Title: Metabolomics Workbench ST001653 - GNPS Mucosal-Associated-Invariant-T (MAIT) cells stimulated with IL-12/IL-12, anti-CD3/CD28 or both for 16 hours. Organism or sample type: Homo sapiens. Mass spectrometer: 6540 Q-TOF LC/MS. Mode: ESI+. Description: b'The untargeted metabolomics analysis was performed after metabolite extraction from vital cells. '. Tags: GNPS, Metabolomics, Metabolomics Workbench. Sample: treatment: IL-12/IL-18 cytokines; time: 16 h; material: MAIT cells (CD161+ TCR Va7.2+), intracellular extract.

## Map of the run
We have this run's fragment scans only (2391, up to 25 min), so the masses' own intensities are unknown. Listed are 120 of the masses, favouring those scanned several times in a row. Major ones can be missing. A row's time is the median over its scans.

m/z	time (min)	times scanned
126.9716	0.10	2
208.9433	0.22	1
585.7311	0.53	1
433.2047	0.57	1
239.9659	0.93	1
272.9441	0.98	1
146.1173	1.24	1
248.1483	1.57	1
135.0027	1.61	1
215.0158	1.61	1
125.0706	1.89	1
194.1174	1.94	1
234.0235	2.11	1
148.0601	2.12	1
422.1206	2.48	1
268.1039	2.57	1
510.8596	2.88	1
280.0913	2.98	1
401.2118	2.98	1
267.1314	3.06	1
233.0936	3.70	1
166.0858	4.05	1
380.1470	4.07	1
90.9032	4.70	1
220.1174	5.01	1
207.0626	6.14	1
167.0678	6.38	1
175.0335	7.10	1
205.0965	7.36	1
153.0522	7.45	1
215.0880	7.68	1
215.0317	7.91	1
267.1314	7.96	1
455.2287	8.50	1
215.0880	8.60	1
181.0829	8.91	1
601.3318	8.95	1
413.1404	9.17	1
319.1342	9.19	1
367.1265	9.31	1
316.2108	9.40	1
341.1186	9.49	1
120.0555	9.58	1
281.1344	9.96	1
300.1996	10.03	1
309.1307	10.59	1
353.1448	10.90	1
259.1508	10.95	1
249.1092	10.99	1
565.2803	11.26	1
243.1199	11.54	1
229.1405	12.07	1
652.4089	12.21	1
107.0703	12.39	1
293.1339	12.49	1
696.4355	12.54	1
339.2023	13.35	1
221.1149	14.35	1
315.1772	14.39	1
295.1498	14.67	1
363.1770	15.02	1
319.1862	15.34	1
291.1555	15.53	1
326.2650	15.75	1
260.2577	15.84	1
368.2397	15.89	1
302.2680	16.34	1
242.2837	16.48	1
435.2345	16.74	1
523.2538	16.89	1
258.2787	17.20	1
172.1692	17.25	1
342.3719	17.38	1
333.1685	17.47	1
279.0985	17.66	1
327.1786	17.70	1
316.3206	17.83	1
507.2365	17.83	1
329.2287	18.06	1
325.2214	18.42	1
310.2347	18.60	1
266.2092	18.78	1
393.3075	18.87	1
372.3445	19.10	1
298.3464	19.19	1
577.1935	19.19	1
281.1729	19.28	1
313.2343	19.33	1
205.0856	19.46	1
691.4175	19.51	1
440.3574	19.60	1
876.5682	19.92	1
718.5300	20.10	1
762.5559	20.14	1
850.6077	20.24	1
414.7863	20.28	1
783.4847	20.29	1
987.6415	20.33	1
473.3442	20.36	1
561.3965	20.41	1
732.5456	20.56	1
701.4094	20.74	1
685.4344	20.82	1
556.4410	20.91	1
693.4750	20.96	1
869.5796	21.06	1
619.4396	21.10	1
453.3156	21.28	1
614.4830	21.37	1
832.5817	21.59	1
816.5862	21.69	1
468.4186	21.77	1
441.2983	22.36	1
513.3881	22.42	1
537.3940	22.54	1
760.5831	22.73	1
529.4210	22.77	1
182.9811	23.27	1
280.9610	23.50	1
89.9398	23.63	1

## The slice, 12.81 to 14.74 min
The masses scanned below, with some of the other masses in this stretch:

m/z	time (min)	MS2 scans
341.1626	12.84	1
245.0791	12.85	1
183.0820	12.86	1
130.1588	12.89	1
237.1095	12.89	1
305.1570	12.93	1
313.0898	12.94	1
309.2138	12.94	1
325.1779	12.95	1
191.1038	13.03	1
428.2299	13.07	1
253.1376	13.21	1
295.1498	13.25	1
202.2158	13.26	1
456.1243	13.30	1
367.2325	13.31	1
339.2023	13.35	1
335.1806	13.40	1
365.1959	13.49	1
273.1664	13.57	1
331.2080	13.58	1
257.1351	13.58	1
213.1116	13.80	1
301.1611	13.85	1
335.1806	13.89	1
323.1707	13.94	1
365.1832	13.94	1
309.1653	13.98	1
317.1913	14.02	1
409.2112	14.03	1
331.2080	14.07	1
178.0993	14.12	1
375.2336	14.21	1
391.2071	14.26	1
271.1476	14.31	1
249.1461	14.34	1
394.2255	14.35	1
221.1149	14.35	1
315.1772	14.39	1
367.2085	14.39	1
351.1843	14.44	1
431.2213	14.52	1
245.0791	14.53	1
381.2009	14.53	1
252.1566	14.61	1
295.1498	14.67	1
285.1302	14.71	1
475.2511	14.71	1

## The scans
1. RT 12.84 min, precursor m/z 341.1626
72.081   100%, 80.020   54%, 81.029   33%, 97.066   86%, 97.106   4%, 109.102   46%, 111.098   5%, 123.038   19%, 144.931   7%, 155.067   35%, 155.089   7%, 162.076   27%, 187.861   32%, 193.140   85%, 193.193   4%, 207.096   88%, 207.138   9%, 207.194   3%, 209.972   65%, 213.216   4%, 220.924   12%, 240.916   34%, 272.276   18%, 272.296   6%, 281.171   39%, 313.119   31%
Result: Fragments with one fitting formula: 109.102 C8H13+, 72.081 C4H10N+.

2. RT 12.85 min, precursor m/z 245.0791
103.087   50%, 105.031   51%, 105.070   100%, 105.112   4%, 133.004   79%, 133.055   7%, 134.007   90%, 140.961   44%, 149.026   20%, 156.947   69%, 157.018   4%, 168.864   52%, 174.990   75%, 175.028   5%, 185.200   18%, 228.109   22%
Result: Tentatively Diethyl phthalate, CCOC(=O)c1ccccc1C(=O)OCC (C12H14O4, [M+Na]+). Some main peaks are unassigned, so the spectrum may be mixed.

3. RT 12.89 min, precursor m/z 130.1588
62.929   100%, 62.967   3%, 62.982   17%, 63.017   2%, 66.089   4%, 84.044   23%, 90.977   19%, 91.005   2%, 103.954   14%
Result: Tentative composition C8H20N+. Some main peaks are unassigned, so the spectrum may be mixed.

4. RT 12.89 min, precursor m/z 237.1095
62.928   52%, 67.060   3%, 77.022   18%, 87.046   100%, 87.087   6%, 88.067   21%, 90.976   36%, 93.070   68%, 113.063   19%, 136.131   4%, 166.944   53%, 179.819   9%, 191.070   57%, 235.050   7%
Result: Fragments with one fitting formula: 93.070 C7H9+, 77.022 C2H5O3+.

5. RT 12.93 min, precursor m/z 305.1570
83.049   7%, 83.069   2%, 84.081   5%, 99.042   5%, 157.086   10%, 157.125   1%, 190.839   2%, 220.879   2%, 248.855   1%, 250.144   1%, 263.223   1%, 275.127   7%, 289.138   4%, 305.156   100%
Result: Fragments with one fitting formula: 84.081 C5H10N+, 83.049 C5H7O+.

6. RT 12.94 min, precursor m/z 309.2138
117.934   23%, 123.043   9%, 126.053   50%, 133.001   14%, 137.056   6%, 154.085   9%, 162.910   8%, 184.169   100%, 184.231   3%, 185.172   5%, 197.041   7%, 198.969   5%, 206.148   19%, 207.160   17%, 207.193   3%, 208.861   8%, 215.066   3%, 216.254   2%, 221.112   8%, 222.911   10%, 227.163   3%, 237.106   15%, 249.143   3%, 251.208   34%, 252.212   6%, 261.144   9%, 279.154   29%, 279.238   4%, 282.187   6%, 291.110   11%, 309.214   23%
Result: Tentative composition C15H30N2NaO3+. (p = 0.58).
Structure candidates for C15H30N2O3 [M+Na]+, most likely first: carboxymethyl-dimethyl-[3-(octanoylamino)propyl]azanium, CCCCCCCC(=O)NCCC[N+](C)(C)CC(=O)[O-] (0.44); something else (0.56)
Peak assignments: 309.214 C15H30N2NaO3+ (precursor); 251.208 C13H28N2NaO+ (C2H2O2 lost); 207.160 C13H21NO+•; 184.169 C11H22NO+; 154.085 C8H12NO2+; 126.053 C4H9NNaO2+

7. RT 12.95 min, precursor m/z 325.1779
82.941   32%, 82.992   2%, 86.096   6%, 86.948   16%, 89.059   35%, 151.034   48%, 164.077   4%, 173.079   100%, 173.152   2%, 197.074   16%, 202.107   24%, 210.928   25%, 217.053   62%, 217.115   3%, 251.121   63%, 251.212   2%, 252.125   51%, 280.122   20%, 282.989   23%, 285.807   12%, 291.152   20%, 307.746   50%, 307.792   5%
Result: Fragments with one fitting formula: 89.059 C4H9O2+, 86.096 C5H12N+.

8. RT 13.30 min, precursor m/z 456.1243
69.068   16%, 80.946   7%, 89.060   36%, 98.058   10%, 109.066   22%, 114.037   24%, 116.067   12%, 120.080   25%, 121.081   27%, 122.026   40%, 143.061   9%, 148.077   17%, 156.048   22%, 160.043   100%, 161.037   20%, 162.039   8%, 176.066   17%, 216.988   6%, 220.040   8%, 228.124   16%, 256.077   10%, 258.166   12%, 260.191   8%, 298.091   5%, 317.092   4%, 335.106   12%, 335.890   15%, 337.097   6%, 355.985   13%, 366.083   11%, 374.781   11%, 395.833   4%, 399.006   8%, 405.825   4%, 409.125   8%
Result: Tentative composition C19H26N3O6S2+. A better scan would help confirm this. (p = 0.62).
Structure candidates for C19H25N3O6S2 [M+H]+, most likely first: benzylpenicilloyl-cysteine, CC1(C)SC(C(NC(=O)Cc2ccccc2)C(=O)NC(CS)C(=O)O)NC1C(=O)O (0.32); something else (0.68)
Peak assignments: 366.083 C17H20NO4S2+ (C2H6N2O2 lost); 335.106 C16H19N2O4S+; 298.091 C17H16NO2S+; 228.124 C14H16N2O+•; 176.066 C5H10N3O4+; 160.043 C6H10NO2S+; 156.048 C7H10NOS+; 122.026 C3H8NO2S+; 120.080 C8H10N+; 114.037 C5H8NS+; 89.060 C4H9O2+; 80.946 HOS2+

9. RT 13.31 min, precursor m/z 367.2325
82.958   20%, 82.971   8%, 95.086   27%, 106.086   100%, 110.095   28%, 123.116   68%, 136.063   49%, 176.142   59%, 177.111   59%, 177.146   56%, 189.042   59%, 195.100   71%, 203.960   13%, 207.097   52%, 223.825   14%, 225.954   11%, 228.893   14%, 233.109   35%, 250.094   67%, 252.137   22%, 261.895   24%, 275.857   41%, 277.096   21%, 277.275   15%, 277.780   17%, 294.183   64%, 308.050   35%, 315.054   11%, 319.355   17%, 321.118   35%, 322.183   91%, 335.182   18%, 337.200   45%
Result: Fragments with one fitting formula: 123.116 C9H15+, 106.086 C4H12NO2+, 95.086 C7H11+.

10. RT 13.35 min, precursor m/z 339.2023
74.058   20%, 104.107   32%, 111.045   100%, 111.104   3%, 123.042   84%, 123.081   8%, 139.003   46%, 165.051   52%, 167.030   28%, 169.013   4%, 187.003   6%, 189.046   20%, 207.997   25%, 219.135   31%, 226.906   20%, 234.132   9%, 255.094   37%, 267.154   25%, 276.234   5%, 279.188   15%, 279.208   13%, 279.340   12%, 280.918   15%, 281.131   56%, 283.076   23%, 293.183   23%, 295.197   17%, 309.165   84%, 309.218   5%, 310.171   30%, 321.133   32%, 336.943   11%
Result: Fragments with one fitting formula: 123.081 C8H11O+, 111.045 C6H7O2+, 104.107 C5H14NO+.

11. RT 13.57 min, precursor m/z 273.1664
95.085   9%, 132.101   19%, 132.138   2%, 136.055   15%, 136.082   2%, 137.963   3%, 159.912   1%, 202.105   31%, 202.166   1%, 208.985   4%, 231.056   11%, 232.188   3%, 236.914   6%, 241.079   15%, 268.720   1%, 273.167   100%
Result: Fragments with one fitting formula: 132.138 C7H18NO+, 95.085 C7H11+.

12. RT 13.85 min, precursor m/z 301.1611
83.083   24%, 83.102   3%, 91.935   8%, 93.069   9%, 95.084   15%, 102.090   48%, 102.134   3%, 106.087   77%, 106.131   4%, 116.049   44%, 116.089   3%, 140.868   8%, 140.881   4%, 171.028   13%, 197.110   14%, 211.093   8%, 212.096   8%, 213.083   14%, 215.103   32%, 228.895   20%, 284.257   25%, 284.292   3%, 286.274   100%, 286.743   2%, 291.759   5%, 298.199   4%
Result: Fragments with one fitting formula: 106.087 C4H12NO2+, 93.069 C7H9+.

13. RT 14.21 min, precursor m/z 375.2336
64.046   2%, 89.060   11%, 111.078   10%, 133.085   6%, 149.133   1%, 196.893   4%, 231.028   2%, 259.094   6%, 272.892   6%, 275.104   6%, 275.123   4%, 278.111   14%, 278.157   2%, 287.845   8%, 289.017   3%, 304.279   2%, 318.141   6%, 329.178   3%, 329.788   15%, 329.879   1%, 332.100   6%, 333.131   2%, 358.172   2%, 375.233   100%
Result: Fragments with one fitting formula: 149.133 C11H17+, 89.060 C4H9O2+.

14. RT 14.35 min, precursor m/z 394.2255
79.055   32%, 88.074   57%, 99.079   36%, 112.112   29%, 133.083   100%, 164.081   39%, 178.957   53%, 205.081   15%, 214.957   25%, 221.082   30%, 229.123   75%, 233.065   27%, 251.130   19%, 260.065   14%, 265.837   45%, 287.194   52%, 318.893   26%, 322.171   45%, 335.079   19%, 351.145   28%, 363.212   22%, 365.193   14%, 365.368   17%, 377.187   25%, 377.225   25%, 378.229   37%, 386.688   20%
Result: Fragments with one fitting formula: 112.112 C7H14N+, 79.055 C6H7+.

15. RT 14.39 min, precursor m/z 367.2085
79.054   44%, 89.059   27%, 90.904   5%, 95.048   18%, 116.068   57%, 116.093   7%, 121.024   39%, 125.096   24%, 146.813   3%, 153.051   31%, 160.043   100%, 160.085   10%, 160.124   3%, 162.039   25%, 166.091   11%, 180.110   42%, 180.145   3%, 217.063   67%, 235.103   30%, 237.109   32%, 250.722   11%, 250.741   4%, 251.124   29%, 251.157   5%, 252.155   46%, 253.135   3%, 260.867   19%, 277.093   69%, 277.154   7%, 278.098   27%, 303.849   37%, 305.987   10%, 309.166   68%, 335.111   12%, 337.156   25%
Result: Fragments with one fitting formula: 89.059 C4H9O2+, 79.054 C6H7+.

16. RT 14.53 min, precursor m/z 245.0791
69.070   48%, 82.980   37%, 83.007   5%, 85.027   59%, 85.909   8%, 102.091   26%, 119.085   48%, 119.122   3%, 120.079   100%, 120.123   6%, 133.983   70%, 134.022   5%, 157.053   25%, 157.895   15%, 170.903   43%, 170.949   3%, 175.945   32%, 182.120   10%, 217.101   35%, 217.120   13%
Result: Fragments with one fitting formula: 119.085 C9H11+, 69.070 C5H9+.

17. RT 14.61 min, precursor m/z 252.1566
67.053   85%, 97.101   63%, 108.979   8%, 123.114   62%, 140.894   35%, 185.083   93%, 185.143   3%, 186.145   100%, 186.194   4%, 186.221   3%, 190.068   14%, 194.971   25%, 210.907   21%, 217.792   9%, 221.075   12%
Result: The ion is C12H23NNaO3+. Another ion of the same compound would help confirm this.

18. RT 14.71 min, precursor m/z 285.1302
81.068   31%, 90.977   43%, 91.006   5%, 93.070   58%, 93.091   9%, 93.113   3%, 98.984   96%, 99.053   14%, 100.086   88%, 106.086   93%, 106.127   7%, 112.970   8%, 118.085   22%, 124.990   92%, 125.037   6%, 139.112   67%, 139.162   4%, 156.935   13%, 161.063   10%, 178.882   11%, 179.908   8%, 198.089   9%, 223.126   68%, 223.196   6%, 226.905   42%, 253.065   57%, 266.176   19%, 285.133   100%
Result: Fragments with one fitting formula: 139.112 C9H15O+, 106.086 C4H12NO2+, 100.086 C4H10N3+, 93.070 C7H9+.

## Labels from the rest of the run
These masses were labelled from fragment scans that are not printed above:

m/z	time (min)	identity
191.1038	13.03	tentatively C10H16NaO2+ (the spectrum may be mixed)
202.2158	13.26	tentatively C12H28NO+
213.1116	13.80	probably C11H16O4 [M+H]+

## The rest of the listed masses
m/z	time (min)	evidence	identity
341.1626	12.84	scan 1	unlabelled
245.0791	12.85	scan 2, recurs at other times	tentatively Diethyl phthalate, C12H14O4 [M+Na]+ (the spectrum may be mixed), usually a lab contaminant (perhaps background, or a peak's tail)
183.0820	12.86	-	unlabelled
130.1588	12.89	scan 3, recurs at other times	tentatively C8H20N+ (the spectrum may be mixed) (perhaps background, or a peak's tail)
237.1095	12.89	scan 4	unlabelled
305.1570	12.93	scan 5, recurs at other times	unlabelled (perhaps background, or a peak's tail)
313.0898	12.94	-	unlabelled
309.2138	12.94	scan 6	tentatively C15H30N2NaO3+
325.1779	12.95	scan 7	unlabelled
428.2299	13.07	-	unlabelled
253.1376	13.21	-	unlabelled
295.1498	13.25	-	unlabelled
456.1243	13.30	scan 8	tentatively C19H26N3O6S2+
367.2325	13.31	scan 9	unlabelled
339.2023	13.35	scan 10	unlabelled
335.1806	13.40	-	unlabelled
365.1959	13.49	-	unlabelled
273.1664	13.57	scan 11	unlabelled
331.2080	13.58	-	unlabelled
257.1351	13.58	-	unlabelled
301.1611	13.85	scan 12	unlabelled
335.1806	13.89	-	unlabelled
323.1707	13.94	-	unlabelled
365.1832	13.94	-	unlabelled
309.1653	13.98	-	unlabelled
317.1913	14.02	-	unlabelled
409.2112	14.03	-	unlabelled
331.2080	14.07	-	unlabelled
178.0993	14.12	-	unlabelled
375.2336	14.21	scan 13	unlabelled
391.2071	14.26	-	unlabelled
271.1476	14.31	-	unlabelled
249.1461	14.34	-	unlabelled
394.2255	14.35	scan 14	unlabelled
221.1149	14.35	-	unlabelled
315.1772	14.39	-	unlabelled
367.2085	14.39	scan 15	unlabelled
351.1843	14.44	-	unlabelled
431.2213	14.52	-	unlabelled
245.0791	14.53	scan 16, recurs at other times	unlabelled (perhaps background, or a peak's tail)
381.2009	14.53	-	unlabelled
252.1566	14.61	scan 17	probably C12H23NNaO3+
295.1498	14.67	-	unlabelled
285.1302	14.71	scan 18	unlabelled
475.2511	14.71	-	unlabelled